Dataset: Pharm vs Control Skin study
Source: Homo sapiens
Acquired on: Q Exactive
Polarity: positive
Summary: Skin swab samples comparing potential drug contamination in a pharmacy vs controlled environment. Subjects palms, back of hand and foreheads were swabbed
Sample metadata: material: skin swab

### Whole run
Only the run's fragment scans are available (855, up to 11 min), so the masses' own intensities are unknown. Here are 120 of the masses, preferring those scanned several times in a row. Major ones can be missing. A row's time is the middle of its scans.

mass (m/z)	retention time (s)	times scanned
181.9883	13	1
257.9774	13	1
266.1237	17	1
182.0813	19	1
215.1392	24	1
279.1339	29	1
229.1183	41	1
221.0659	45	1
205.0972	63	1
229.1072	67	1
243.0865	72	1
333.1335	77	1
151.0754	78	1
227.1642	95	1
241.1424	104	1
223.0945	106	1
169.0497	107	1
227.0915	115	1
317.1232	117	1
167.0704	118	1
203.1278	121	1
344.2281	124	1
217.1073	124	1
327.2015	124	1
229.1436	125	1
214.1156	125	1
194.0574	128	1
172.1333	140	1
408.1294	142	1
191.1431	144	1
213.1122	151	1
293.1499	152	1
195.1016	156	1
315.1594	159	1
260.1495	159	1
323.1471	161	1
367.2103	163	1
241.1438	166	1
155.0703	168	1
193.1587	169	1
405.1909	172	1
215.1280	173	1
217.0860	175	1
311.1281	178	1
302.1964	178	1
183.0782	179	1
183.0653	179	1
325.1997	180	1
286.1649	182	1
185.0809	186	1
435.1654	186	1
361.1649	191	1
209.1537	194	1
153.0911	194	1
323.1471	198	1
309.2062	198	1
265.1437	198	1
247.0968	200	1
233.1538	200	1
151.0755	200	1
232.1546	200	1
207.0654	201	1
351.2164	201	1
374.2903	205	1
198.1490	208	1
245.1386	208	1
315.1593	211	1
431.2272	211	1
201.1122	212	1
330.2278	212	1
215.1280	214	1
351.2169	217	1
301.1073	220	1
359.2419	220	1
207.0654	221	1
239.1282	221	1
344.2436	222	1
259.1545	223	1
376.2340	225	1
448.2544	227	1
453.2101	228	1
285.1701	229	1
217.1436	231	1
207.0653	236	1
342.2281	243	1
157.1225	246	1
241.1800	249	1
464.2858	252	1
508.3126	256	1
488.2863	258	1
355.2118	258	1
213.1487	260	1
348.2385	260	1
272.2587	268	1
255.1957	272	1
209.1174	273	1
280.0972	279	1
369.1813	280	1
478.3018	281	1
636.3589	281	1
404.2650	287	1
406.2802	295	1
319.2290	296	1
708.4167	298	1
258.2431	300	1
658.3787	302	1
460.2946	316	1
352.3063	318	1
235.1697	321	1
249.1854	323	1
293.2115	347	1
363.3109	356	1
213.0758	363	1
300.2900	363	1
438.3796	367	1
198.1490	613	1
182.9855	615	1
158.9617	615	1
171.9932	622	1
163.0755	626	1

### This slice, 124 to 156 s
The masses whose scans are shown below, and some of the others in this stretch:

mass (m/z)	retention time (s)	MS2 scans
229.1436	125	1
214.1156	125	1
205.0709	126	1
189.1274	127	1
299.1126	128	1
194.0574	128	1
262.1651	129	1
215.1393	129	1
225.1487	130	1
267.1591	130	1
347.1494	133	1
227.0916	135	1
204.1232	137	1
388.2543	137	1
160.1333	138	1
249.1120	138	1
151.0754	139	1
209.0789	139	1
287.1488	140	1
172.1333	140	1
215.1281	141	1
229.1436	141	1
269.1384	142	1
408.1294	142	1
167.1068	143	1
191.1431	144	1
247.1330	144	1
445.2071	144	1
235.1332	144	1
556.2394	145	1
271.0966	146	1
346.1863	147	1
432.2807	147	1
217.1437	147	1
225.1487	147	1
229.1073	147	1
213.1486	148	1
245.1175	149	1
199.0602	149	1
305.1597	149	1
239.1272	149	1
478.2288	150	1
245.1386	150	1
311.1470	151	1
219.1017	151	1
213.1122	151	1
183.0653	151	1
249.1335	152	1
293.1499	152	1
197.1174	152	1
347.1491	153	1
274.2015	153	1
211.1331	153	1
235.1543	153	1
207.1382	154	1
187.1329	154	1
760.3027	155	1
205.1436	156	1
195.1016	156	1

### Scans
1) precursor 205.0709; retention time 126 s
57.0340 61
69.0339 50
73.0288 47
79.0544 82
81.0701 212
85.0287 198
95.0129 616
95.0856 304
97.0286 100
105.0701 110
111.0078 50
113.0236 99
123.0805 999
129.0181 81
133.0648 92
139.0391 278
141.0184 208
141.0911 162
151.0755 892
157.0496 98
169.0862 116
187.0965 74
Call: Ion formula C8H13O6+; adduct and structure open.

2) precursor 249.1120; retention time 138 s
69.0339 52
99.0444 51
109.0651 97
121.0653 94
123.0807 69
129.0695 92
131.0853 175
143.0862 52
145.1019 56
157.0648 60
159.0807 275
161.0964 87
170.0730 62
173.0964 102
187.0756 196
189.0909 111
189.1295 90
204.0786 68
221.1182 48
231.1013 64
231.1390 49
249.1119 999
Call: Ion formula C14H17O4+; adduct and structure open. Confidence 0.99.
Annotated peaks:
249.1119 C14H17O4+ precursor
231.1013 C14H15O3+ loss of H2O
221.1182 C13H17O3+ loss of CO
204.0786 C12H12O3+•
189.0909 C12H13O2+ loss of C2H4O2
187.0756 C12H11O2+ loss of C2H6O2
173.0964 C12H13O+ loss of C2H4O3
170.0730 C12H10O+•
161.0964 C11H13O+ loss of C3H4O3
159.0807 C11H11O+ loss of C3H6O3
157.0648 C11H9O+ loss of C3H8O3
145.1019 C11H13+ loss of C3H4O4
143.0862 C11H11+ loss of C3H6O4
131.0853 C10H11+ loss of C4H6O4
129.0695 C10H9+ loss of C4H8O4
121.0653 C8H9O+ loss of C6H8O3
109.0651 C7H9O+ loss of C7H8O3
99.0444 C5H7O2+ loss of C9H10O2
69.0339 C4H5O+ loss of C10H12O3

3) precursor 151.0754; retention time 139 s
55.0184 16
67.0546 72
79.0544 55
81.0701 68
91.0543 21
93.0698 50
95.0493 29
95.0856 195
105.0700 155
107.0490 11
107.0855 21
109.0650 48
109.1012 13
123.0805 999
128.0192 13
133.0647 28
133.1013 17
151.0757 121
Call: Ion formula C9H11O2+; adduct and structure open. Confidence 1.00.
Annotated peaks:
151.0757 C9H11O2+ precursor
109.0650 C7H9O+ loss of C2H2O
105.0700 C8H9+ loss of CH2O2
95.0856 C7H11+ loss of C2O2
93.0698 C7H9+ loss of C2H2O2
81.0701 C6H9+ loss of C3H2O2
79.0544 C6H7+ loss of C3H4O2
67.0546 C5H7+ loss of C4H4O2

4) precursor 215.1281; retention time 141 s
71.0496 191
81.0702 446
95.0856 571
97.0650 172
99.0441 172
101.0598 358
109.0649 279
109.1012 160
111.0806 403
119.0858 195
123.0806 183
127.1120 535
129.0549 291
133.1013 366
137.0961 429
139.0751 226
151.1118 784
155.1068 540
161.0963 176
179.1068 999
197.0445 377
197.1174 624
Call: Ion formula C11H19O4+; adduct and structure open. Confidence 1.00.
Annotated peaks:
197.1174 C11H17O3+ loss of H2O
179.1068 C11H15O2+ loss of 2 H2O
161.0963 C11H13O+ loss of 3 H2O
155.1068 C9H15O2+ loss of C2H4O2
151.1118 C10H15O+ loss of CH2O2 + H2O
139.0751 C8H11O2+ loss of C3H8O2
137.0961 C9H13O+ loss of C2H6O3
133.1013 C10H13+
129.0549 C6H9O3+ loss of C5H10O
127.1120 C8H15O+ loss of C3H4O3
119.0858 C9H11+
111.0806 C7H11O+ loss of C4H8O3
109.1012 C8H13+ loss of C3H6O4
109.0649 C7H9O+ loss of C4H10O3
101.0598 C5H9O2+ loss of C6H10O2
99.0441 C5H7O2+ loss of C6H12O2
97.0650 C6H9O+ loss of C5H10O3
95.0856 C7H11+ loss of C4H8O4
81.0702 C6H9+ loss of C5H10O4
71.0496 C4H7O+ loss of C7H12O3

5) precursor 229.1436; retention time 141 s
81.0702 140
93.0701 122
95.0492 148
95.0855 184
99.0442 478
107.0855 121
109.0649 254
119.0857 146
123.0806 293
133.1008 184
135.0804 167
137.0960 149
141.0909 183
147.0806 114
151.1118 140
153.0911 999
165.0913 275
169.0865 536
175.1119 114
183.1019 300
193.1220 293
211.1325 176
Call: Ion C12H21O4+, likely [M+H]+ of C12H20O4; structure open. Confidence 0.97.
Annotated peaks:
211.1325 C12H19O3+ loss of H2O
193.1220 C12H17O2+ loss of 2 H2O
183.1019 C10H15O3+ loss of C2H6O
175.1119 C12H15O+ loss of 3 H2O
169.0865 C9H13O3+ loss of C3H8O
165.0913 C10H13O2+
153.0911 C9H13O2+ loss of C3H8O2
151.1118 C10H15O+ loss of C2H6O3
147.0806 C10H11O+
141.0909 C8H13O2+ loss of C4H8O2
137.0960 C9H13O+ loss of C3H8O3
135.0804 C9H11O+
133.1008 C10H13+
119.0857 C9H11+
109.0649 C7H9O+ loss of C5H12O3
107.0855 C8H11+ loss of C4H10O4
99.0442 C5H7O2+ loss of C7H14O2
95.0855 C7H11+ loss of C5H10O4
95.0492 C6H7O+ loss of C6H14O3
93.0701 C7H9+ loss of C5H12O4
81.0702 C6H9+ loss of C6H12O4

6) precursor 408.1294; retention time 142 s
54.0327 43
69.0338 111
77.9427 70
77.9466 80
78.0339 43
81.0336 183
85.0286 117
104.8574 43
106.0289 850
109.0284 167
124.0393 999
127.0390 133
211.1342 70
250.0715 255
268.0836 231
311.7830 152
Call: Ion C19H22NO9+, likely [M+H]+ of C19H21NO9; structure open. Confidence 0.98.
Chance of each structure for C19H21NO9 [M+H]+:
COc1cc(O)ccc1OC1OC(COC(=O)c2cccnc2)C(O)C(O)C1O (in silico) 0.10
COc1cc(OC2OC(COC(=O)c3cccnc3)C(O)C(O)C2O)ccc1O (in silico) 0.04
something else 0.86
Annotated peaks:
250.0715 C12H12NO5+ loss of C7H10O4
127.0390 C6H7O3+
124.0393 C6H6NO2+
109.0284 C6H5O2+
106.0289 C6H4NO+
85.0286 C4H5O2+
81.0336 C5H5O+
78.0339 C5H4N+
69.0338 C4H5O+

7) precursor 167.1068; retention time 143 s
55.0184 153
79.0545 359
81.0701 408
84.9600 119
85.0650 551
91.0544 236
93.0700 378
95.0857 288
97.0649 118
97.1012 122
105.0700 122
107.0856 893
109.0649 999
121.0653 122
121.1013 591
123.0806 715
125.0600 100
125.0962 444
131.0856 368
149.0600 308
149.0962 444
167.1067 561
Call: Ion formula C10H15O2+; adduct and structure open. Confidence 1.00.
Annotated peaks:
167.1067 C10H15O2+ precursor
149.0962 C10H13O+ loss of H2O
131.0856 C10H11+ loss of 2 H2O
125.0962 C8H13O+ loss of C2H2O
125.0600 C7H9O2+ loss of C3H6
121.1013 C9H13+ loss of CH2O2
121.0653 C8H9O+ loss of C2H6O
109.0649 C7H9O+ loss of C3H6O
107.0856 C8H11+ loss of C2H4O2
105.0700 C8H9+ loss of C2H6O2
97.1012 C7H13+ loss of C3H2O2
97.0649 C6H9O+ loss of C4H6O
95.0857 C7H11+ loss of C3H4O2
93.0700 C7H9+ loss of C3H6O2
91.0544 C7H7+ loss of C3H8O2
85.0650 C5H9O+ loss of C5H6O
81.0701 C6H9+ loss of C4H6O2
79.0545 C6H7+ loss of C4H8O2
55.0184 C3H3O+ loss of C7H12O

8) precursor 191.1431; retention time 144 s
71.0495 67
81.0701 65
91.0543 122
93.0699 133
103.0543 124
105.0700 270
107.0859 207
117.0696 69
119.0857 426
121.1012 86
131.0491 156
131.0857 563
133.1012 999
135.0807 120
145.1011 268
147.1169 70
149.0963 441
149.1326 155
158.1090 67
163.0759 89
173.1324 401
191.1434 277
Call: Ion formula C13H19O+; adduct and structure open. Confidence 1.00.
Annotated peaks:
191.1434 C13H19O+ precursor
173.1324 C13H17+ loss of H2O
149.1326 C11H17+ loss of C2H2O
149.0963 C10H13O+ loss of C3H6
147.1169 C11H15+ loss of C2H4O
145.1011 C11H13+ loss of C2H6O
135.0807 C9H11O+ loss of C4H8
133.1012 C10H13+ loss of C3H6O
131.0857 C10H11+ loss of C3H8O
121.1012 C9H13+ loss of C4H6O
119.0857 C9H11+ loss of C4H8O
117.0696 C9H9+ loss of C4H10O
107.0859 C8H11+ loss of C5H8O
105.0700 C8H9+ loss of C5H10O
103.0543 C8H7+ loss of C5H12O
93.0699 C7H9+ loss of C6H10O
91.0543 C7H7+ loss of C6H12O
81.0701 C6H9+ loss of C7H10O
71.0495 C4H7O+ loss of C9H12

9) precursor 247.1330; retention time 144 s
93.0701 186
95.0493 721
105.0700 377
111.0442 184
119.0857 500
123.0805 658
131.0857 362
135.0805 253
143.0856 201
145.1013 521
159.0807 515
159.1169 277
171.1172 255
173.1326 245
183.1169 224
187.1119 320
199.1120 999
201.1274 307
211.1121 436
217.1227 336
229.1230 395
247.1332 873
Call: Ion formula C15H19O3+; adduct and structure open. Confidence 1.00.
Annotated peaks:
247.1332 C15H19O3+ precursor
229.1230 C15H17O2+ loss of H2O
217.1227 C14H17O2+ loss of CH2O
211.1121 C15H15O+ loss of 2 H2O
201.1274 C14H17O+ loss of CH2O2
199.1120 C14H15O+ loss of CH4O2
187.1119 C13H15O+ loss of C2H4O2
183.1169 C14H15+ loss of CH2O2 + H2O
173.1326 C13H17+ loss of C2H2O3
171.1172 C13H15+ loss of C2H4O3
159.1169 C12H15+ loss of C3H4O3
159.0807 C11H11O+ loss of C4H8O2
145.1013 C11H13+ loss of C4H6O3
143.0856 C11H11+ loss of C4H8O3
135.0805 C9H11O+ loss of C6H8O2
131.0857 C10H11+ loss of C5H8O3
119.0857 C9H11+ loss of C6H8O3
111.0442 C6H7O2+ loss of C9H12O
105.0700 C8H9+ loss of C7H10O3
95.0493 C6H7O+ loss of C9H12O2
93.0701 C7H9+ loss of C8H10O3

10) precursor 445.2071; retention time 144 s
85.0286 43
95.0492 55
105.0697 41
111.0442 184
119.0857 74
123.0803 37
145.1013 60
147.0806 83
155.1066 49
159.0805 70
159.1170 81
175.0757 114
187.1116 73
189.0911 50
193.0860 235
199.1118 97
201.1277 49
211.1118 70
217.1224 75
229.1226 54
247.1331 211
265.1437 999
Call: [M+H]+ of C21H32O10; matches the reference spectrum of C1(O)C(O)C(CO)OC(OC2CC3(C)COC(C)(C2)C3(O)C=CC(C)=CC(=O)O)C1O. A positional isomer or stereoisomer could give the same spectrum.
Annotated peaks:
265.1437 C15H21O4+ loss of C6H12O6
247.1331 C15H19O3+ loss of C6H14O7
229.1226 C15H17O2+
217.1224 C14H17O2+
211.1118 C15H15O+
201.1277 C14H17O+
199.1118 C14H15O+
193.0860 C11H13O3+
189.0911 C12H13O2+
187.1116 C13H15O+
175.0757 C11H11O2+
159.1170 C12H15+
159.0805 C11H11O+
147.0806 C10H11O+
145.1013 C11H13+
119.0857 C9H11+
111.0442 C6H7O2+
105.0697 C8H9+
95.0492 C6H7O+
85.0286 C4H5O2+

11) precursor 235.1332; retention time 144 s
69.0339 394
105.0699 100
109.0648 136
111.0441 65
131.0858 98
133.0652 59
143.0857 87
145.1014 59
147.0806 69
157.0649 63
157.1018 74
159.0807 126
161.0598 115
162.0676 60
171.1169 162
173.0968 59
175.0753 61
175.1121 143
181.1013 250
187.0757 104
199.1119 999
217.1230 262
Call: Ion formula C14H19O3+; adduct and structure open. Confidence 1.00.
Annotated peaks:
217.1230 C14H17O2+ loss of H2O
199.1119 C14H15O+ loss of 2 H2O
187.0757 C12H11O2+
181.1013 C14H13+ loss of 3 H2O
175.1121 C12H15O+ loss of C2H4O2
175.0753 C11H11O2+ loss of C3H8O
173.0968 C12H13O+ loss of C2H6O2
171.1169 C13H15+ loss of CH2O2 + H2O
161.0598 C10H9O2+ loss of C4H10O
159.0807 C11H11O+ loss of C3H8O2
157.1018 C12H13+ loss of C2H6O3
157.0649 C11H9O+
147.0806 C10H11O+ loss of C4H8O2
145.1014 C11H13+ loss of C3H6O3
143.0857 C11H11+ loss of C3H8O3
133.0652 C9H9O+ loss of C5H10O2
131.0858 C10H11+ loss of C4H8O3
111.0441 C6H7O2+ loss of C8H12O
109.0648 C7H9O+ loss of C7H10O2
105.0699 C8H9+ loss of C6H10O3
69.0339 C4H5O+ loss of C10H14O2

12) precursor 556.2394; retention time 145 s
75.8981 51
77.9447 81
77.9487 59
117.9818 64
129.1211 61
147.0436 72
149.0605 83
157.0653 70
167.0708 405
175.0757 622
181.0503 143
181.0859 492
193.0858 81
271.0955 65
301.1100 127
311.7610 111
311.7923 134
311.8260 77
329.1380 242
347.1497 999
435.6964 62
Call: Ion C26H38NO12+, likely [M+NH4]+ of C26H34O12; structure open. Confidence 0.94.
Annotated peaks:
347.1497 C19H23O6+
329.1380 C19H21O5+
301.1100 C20H15NO2+•
193.0858 C11H13O3+
181.0859 C10H13O3+
181.0503 C9H9O4+
175.0757 C11H11O2+
167.0708 C9H11O3+
157.0653 C11H9O+
149.0605 C9H9O2+
147.0436 C9H7O2+

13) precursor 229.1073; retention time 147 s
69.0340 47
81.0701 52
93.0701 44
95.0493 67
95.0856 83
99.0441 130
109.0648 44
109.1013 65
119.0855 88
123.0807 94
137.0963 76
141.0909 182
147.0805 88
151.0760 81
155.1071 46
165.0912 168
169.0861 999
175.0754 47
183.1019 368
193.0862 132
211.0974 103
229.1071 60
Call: Ion C11H17O5+, likely [M+H]+ of C11H16O5; structure open. Confidence 0.91.
Annotated peaks:
229.1071 C11H17O5+ precursor
211.0974 C11H15O4+ loss of H2O
193.0862 C11H13O3+ loss of 2 H2O
183.1019 C10H15O3+ loss of CH2O2
175.0754 C11H11O2+ loss of 3 H2O
169.0861 C9H13O3+ loss of C2H4O2
165.0912 C10H13O2+ loss of CH2O2 + H2O
155.1071 C9H15O2+ loss of C2H2O3
151.0760 C9H11O2+ loss of C2H6O3
147.0805 C10H11O+
141.0909 C8H13O2+ loss of C3H4O3
137.0963 C9H13O+ loss of C2H4O4
119.0855 C9H11+ loss of C2H6O5
109.1013 C8H13+ loss of C3H4O5
109.0648 C7H9O+ loss of C4H8O4
99.0441 C5H7O2+ loss of C6H10O3
95.0856 C7H11+ loss of C4H6O5
95.0493 C6H7O+ loss of C5H10O4
93.0701 C7H9+ loss of C4H8O5
81.0701 C6H9+ loss of C5H8O5
69.0340 C4H5O+ loss of C7H12O4

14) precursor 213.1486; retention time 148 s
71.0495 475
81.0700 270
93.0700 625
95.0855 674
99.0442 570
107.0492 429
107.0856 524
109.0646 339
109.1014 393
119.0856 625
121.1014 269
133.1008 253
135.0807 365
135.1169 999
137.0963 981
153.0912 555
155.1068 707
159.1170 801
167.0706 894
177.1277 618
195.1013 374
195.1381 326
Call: Ion C12H21O3+, likely [M+H]+ of C12H20O3; structure open. Confidence 0.96.
Annotated peaks:
195.1381 C12H19O2+ loss of H2O
177.1277 C12H17O+ loss of 2 H2O
159.1170 C12H15+ loss of 3 H2O
155.1068 C9H15O2+ loss of C3H6O
153.0912 C9H13O2+ loss of C3H8O
137.0963 C9H13O+ loss of C3H8O2
135.1169 C10H15+ loss of C2H6O3
135.0807 C9H11O+
133.1008 C10H13+
121.1014 C9H13+ loss of C3H8O3
119.0856 C9H11+
109.1014 C8H13+ loss of C4H8O3
109.0646 C7H9O+ loss of C5H12O2
107.0856 C8H11+ loss of C4H10O3
107.0492 C7H7O+
99.0442 C5H7O2+ loss of C7H14O
95.0855 C7H11+ loss of C5H10O3
93.0700 C7H9+ loss of C5H12O3
81.0700 C6H9+ loss of C6H12O3
71.0495 C4H7O+ loss of C8H14O2

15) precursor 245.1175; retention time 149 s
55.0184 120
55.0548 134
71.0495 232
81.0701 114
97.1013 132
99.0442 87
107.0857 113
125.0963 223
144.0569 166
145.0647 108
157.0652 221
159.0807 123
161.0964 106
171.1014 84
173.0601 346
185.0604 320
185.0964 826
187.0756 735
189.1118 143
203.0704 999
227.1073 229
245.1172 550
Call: Ion formula C15H17O3+; adduct and structure open. Confidence 0.99.
Annotated peaks:
245.1172 C15H17O3+ precursor
227.1073 C15H15O2+ loss of H2O
203.0704 C12H11O3+ loss of C3H6
187.0756 C12H11O2+ loss of C3H6O
185.0964 C13H13O+ loss of C2H4O2
185.0604 C12H9O2+ loss of C3H8O
173.0601 C11H9O2+ loss of C4H8O
161.0964 C11H13O+ loss of C4H4O2
159.0807 C11H11O+ loss of C4H6O2
157.0652 C11H9O+ loss of C4H8O2
145.0647 C10H9O+ loss of C5H8O2
144.0569 C10H8O+•
125.0963 C8H13O+ loss of C7H4O2
107.0857 C8H11+ loss of C7H6O3
99.0442 C5H7O2+ loss of C10H10O
97.1013 C7H13+ loss of C8H4O3
81.0701 C6H9+ loss of C9H8O3
71.0495 C4H7O+ loss of C11H10O2
55.0548 C4H7+ loss of C11H10O3
55.0184 C3H3O+ loss of C12H14O2

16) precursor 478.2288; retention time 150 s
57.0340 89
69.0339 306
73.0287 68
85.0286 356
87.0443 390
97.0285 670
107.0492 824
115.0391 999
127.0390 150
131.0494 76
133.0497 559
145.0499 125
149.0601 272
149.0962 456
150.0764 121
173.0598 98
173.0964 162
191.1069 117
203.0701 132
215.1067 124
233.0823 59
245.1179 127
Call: [M+NH4]+ of C21H32O11; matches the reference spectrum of CC(CCc1ccc(O)cc1)OC1OC(COC2OCC(O)(CO)C2O)C(O)C(O)C1O. No standard was run, so an isomer is possible.
Annotated peaks:
245.1179 C15H17O3+
215.1067 C14H15O2+
203.0701 C12H11O3+
191.1069 C12H15O2+
173.0964 C12H13O+
173.0598 C11H9O2+
150.0764 C5H12NO4+
149.0962 C10H13O+
149.0601 C9H9O2+
145.0499 C6H9O4+
133.0497 C5H9O4+
131.0494 C9H7O+
127.0390 C6H7O3+
115.0391 C5H7O3+
107.0492 C7H7O+
97.0285 C5H5O2+
87.0443 C4H7O2+
85.0286 C4H5O2+
73.0287 C3H5O2+
69.0339 C4H5O+
57.0340 C3H5O+

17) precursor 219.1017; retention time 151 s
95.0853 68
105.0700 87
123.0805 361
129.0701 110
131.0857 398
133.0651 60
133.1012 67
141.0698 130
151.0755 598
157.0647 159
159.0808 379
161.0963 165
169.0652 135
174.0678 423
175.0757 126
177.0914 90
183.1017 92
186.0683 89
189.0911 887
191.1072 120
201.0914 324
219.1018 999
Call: Ion formula C13H15O3+; adduct and structure open. Confidence 1.00.
Annotated peaks:
219.1018 C13H15O3+ precursor
201.0914 C13H13O2+ loss of H2O
191.1072 C12H15O2+ loss of CO
189.0911 C12H13O2+ loss of CH2O
177.0914 C11H13O2+ loss of C2H2O
175.0757 C11H11O2+ loss of C2H4O
174.0678 C11H10O2+•
169.0652 C12H9O+
161.0963 C11H13O+ loss of C2H2O2
159.0808 C11H11O+ loss of C2H4O2
157.0647 C11H9O+ loss of C2H6O2
151.0755 C9H11O2+ loss of C4H4O
141.0698 C11H9+ loss of C2H6O3
133.1012 C10H13+ loss of C3H2O3
133.0651 C9H9O+ loss of C4H6O2
131.0857 C10H11+ loss of C3H4O3
129.0701 C10H9+ loss of C3H6O3
105.0700 C8H9+ loss of C5H6O3
95.0853 C7H11+ loss of C6H4O3

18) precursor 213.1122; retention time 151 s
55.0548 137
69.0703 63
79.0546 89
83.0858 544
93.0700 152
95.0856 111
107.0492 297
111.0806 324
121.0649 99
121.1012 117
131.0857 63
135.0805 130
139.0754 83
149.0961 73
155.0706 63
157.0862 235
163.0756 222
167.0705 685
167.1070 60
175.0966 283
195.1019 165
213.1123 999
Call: Ion formula C11H17O4+; adduct and structure open. Confidence 1.00.
Annotated peaks:
213.1123 C11H17O4+ precursor
195.1019 C11H15O3+ loss of H2O
175.0966 C8H15O4+ loss of C3H2
167.1070 C10H15O2+ loss of CH2O2
167.0705 C9H11O3+ loss of C2H6O
163.0756 C10H11O2+
157.0862 C8H13O3+ loss of C3H4O
155.0706 C8H11O3+ loss of C3H6O
149.0961 C10H13O+ loss of CH2O2 + H2O
139.0754 C8H11O2+ loss of C3H6O2
135.0805 C9H11O+ loss of C2H6O3
131.0857 C10H11+
121.1012 C9H13+ loss of C2H4O4
121.0649 C8H9O+ loss of C3H8O3
111.0806 C7H11O+ loss of C4H6O3
107.0492 C7H7O+ loss of C4H10O3
95.0856 C7H11+ loss of C4H6O4
93.0700 C7H9+ loss of C4H8O4
83.0858 C6H11+ loss of C5H6O4
79.0546 C6H7+ loss of C5H10O4
69.0703 C5H9+ loss of C6H8O4
55.0548 C4H7+ loss of C7H10O4

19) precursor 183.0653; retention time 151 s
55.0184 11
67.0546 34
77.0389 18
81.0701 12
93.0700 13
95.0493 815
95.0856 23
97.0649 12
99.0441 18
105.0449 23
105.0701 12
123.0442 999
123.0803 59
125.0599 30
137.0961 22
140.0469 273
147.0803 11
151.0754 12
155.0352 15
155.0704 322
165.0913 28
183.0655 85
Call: C9H10O4, seen as [M+H]+. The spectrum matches Syringaldehyde, c1(OC)cc(C=O)cc(OC)c1O (MSI level 2).
Annotated peaks:
183.0655 C9H11O4+ precursor
155.0704 C8H11O3+ loss of CO
140.0469 C7H8O3+•
123.0442 C7H7O2+ loss of C2H4O2
95.0493 C6H7O+ loss of C3H4O3
77.0389 C6H5+ phenyl
67.0546 C5H7+ loss of C4H4O4
55.0184 C3H3O+ loss of C6H8O3

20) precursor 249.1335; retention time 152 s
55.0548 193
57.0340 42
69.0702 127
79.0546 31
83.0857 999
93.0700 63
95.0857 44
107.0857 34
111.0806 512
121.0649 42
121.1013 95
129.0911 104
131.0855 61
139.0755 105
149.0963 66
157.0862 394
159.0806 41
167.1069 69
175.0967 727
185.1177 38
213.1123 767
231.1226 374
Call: Tentatively the lipid MG 8:1;O2 (C11H20O6, [M+H]+). Confidence 0.57.
Annotated peaks:
231.1226 C11H19O5+ loss of H2O
213.1123 C11H17O4+ loss of 2 H2O
175.0967 C8H15O4+ loss of C3H6O2
167.1069 C10H15O2+
159.0806 C11H11O+
157.0862 C8H13O3+ loss of C3H8O3
149.0963 C10H13O+
139.0755 C8H11O2+
131.0855 C10H11+
129.0911 C7H13O2+ loss of C4H8O4
121.1013 C9H13+
121.0649 C8H9O+
111.0806 C7H11O+ loss of C4H10O5
95.0857 C7H11+ loss of C4H10O6
93.0700 C7H9+
83.0857 C6H11+ loss of C5H10O6
69.0702 C5H9+ loss of C6H12O6
57.0340 C3H5O+ loss of C8H16O5
55.0548 C4H7+ loss of C7H14O6

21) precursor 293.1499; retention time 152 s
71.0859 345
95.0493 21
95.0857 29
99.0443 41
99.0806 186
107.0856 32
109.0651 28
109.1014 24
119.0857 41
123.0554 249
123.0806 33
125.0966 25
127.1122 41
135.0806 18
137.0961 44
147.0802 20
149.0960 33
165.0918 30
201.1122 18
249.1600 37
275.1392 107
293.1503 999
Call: Best ion formula, uncertain: C15H21N2O4+. Confidence 0.87.
Annotated peaks:
293.1503 C15H21N2O4+ precursor
275.1392 C15H19N2O3+ loss of H2O
249.1600 C14H21N2O2+ loss of CO2
201.1122 C10H17O4+ loss of C5H4N2
165.0918 C10H13O2+ loss of C5H8N2O2
149.0960 C10H13O+ loss of C5H8N2O3
147.0802 C10H11O+ loss of C5H10N2O3
137.0961 C9H13O+ loss of C6H8N2O3
135.0806 C9H11O+ loss of C6H10N2O3
127.1122 C8H15O+ loss of C7H6N2O3
125.0966 C8H13O+ loss of C7H8N2O3
123.0554 C6H7N2O+ loss of C9H14O3
119.0857 C9H11+ loss of C6H10N2O4
109.1014 C8H13+ loss of C7H8N2O4
109.0651 C7H9O+ loss of C8H12N2O3
107.0856 C8H11+ loss of C7H10N2O4
99.0806 C6H11O+ loss of C9H10N2O3
99.0443 C5H7O2+ loss of C10H14N2O2
95.0857 C7H11+ loss of C8H10N2O4
95.0493 C6H7O+ loss of C9H14N2O3
71.0859 C5H11+

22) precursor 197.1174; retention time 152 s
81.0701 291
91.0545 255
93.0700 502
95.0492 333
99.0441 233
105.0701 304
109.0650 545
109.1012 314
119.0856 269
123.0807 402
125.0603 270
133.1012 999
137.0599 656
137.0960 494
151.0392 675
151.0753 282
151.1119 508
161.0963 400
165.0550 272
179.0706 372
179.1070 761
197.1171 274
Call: Ion formula C11H17O3+; adduct and structure open. Confidence 1.00.
Chance of each structure for C11H16O3 [M+H]+:
Loliolide, CC1(C)CC(O)CC2(C)OC(=O)C=C12 0.19
something else 0.81
Annotated peaks:
197.1171 C11H17O3+ precursor
179.1070 C11H15O2+ loss of H2O
161.0963 C11H13O+ loss of 2 H2O
151.1119 C10H15O+ loss of CH2O2
151.0753 C9H11O2+ loss of C2H6O
137.0960 C9H13O+ loss of C2H4O2
137.0599 C8H9O2+ loss of C3H8O
133.1012 C10H13+ loss of CH2O2 + H2O
125.0603 C7H9O2+ loss of C4H8O
119.0856 C9H11+ loss of C2H6O3
109.1012 C8H13+ loss of C3H4O3
109.0650 C7H9O+ loss of C4H8O2
105.0701 C8H9+ loss of C3H8O3
99.0441 C5H7O2+ loss of C6H10O
95.0492 C6H7O+ loss of C5H10O2
93.0700 C7H9+ loss of C4H8O3
91.0545 C7H7+ loss of C4H10O3
81.0701 C6H9+ loss of C5H8O3

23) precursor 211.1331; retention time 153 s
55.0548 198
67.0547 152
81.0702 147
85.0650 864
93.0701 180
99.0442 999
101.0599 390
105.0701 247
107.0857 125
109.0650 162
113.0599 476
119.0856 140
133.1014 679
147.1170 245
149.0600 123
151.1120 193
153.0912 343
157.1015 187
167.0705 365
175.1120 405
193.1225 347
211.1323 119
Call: Ion formula C12H19O3+; adduct and structure open. Confidence 1.00.
Annotated peaks:
211.1323 C12H19O3+ precursor
193.1225 C12H17O2+ loss of H2O
175.1120 C12H15O+ loss of 2 H2O
167.0705 C9H11O3+ loss of C3H8
157.1015 C12H13+ loss of 3 H2O
153.0912 C9H13O2+ loss of C3H6O
151.1120 C10H15O+ loss of C2H4O2
149.0600 C9H9O2+
147.1170 C11H15+ loss of CH2O2 + H2O
133.1014 C10H13+ loss of C2H6O3
119.0856 C9H11+ loss of C3H8O3
113.0599 C6H9O2+ loss of C6H10O
109.0650 C7H9O+ loss of C5H10O2
107.0857 C8H11+ loss of C4H8O3
105.0701 C8H9+ loss of C4H10O3
101.0599 C5H9O2+ loss of C7H10O
99.0442 C5H7O2+ loss of C7H12O
93.0701 C7H9+ loss of C5H10O3
85.0650 C5H9O+ loss of C7H10O2
81.0702 C6H9+ loss of C6H10O3
67.0547 C5H7+ loss of C7H12O3
55.0548 C4H7+ loss of C8H12O3

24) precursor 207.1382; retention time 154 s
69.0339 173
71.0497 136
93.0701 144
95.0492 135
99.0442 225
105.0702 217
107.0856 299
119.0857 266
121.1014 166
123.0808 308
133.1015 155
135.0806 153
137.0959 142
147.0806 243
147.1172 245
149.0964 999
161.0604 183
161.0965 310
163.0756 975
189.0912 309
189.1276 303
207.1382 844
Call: Ion formula C13H19O2+; adduct and structure open. Confidence 1.00.
Annotated peaks:
207.1382 C13H19O2+ precursor
189.1276 C13H17O+ loss of H2O
163.0756 C10H11O2+ loss of C3H8
161.0965 C11H13O+ loss of C2H6O
149.0964 C10H13O+ loss of C3H6O
147.1172 C11H15+ loss of C2H4O2
147.0806 C10H11O+ loss of C3H8O
137.0959 C9H13O+ loss of C4H6O
135.0806 C9H11O+ loss of C4H8O
133.1015 C10H13+ loss of C3H6O2
121.1014 C9H13+ loss of C4H6O2
119.0857 C9H11+ loss of C4H8O2
107.0856 C8H11+ loss of C5H8O2
105.0702 C8H9+ loss of C5H10O2
99.0442 C5H7O2+ loss of C8H12
95.0492 C6H7O+ loss of C7H12O
93.0701 C7H9+ loss of C6H10O2
71.0497 C4H7O+ loss of C9H12O
69.0339 C4H5O+ loss of C9H14O

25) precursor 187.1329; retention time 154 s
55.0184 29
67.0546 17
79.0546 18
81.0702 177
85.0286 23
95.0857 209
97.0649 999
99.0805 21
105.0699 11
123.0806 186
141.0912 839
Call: Ion formula C10H19O3+; adduct and structure open. Confidence 1.00.
Annotated peaks:
141.0912 C8H13O2+ loss of C2H6O
97.0649 C6H9O+ loss of C4H10O2
95.0857 C7H11+ loss of C3H8O3
81.0702 C6H9+ loss of C4H10O3

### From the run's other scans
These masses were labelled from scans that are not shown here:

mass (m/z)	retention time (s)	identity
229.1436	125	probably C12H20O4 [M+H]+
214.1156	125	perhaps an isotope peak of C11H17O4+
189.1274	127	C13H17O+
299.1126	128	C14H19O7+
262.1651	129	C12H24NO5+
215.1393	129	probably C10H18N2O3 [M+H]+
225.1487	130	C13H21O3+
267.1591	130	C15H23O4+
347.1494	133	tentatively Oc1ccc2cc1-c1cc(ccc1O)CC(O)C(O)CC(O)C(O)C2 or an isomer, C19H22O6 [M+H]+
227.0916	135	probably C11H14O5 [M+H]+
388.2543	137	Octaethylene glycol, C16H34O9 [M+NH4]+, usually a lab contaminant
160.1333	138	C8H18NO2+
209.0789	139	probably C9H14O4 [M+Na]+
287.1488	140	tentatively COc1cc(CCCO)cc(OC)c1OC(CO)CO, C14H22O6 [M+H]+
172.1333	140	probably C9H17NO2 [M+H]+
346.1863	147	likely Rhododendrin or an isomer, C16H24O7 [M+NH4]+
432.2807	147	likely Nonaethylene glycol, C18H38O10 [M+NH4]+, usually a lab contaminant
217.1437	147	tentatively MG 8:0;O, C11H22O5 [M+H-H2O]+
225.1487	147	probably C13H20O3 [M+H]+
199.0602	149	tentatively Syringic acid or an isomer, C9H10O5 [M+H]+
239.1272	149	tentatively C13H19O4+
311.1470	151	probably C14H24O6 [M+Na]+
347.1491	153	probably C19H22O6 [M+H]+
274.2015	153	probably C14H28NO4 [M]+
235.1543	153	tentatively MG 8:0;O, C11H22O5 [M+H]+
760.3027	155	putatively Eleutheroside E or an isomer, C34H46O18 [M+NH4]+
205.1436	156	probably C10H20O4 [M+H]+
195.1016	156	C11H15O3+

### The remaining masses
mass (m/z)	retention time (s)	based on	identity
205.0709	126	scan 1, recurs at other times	probably C8H13O6+ (perhaps background, or a peak's tail)
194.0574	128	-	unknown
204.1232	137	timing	probably [M+NH4]+ of the molecule that gives 209.0789 (C9H14O4)
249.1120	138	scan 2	C14H17O4+
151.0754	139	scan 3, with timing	probably [M+H-2H2O]+ of the molecule that gives 209.0789 (C9H14O4)
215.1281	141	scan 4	C11H19O4+
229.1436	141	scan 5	probably C12H20O4 [M+H]+
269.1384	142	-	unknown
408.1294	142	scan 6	probably C19H21NO9 [M+H]+
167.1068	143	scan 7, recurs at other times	C10H15O2+ (perhaps background, or a peak's tail)
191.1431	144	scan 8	C13H19O+
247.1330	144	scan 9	C15H19O3+
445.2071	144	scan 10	putatively CC(C=CC1(O)C2(C)COC1(C)CC(OC1OC(CO)C(O)C(O)C1O)C2)=CC(=O)O or an isomer, C21H32O10 [M+H]+
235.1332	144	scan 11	C14H19O3+
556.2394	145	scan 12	probably C26H34O12 [M+NH4]+
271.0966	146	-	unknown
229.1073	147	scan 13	probably C11H16O5 [M+H]+
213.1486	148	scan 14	probably C12H20O3 [M+H]+
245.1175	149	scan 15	C15H17O3+
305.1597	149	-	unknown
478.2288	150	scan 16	putatively CC(CCc1ccc(O)cc1)OC1OC(COC2OCC(O)(CO)C2O)C(O)C(O)C1O or an isomer, C21H32O11 [M+NH4]+
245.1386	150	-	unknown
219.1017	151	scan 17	C13H15O3+
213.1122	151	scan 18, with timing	probably [M+H-2H2O]+ of the molecule that gives 249.1335 (tentatively MG 8:1;O2)
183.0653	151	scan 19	putatively Syringaldehyde, C9H10O4 [M+H]+
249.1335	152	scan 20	tentatively MG 8:1;O2, C11H20O6 [M+H]+
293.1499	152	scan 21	tentatively C15H21N2O4+
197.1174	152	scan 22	C11H17O3+
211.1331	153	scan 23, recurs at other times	C12H19O3+ (perhaps background, or a peak's tail)
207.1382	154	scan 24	C13H19O2+
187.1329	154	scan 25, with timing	probably [M+H-H2O]+ of the molecule that gives 205.1436 (C10H20O4)

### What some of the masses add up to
- At 139 s, 3 masses probably come from one molecule, C9H14O4: 209.0789 [M+Na]+, 204.1232 [M+NH4]+ and 151.0754 [M+H-2H2O]+.
- At 152 s, 2 masses probably come from one molecule, tentatively MG 8:1;O2 (C11H20O6): 249.1335 [M+H]+ and 213.1122 [M+H-2H2O]+.
- At 156 s, 2 masses probably come from one molecule, C10H20O4: 205.1436 [M+H]+ and 187.1329 [M+H-H2O]+.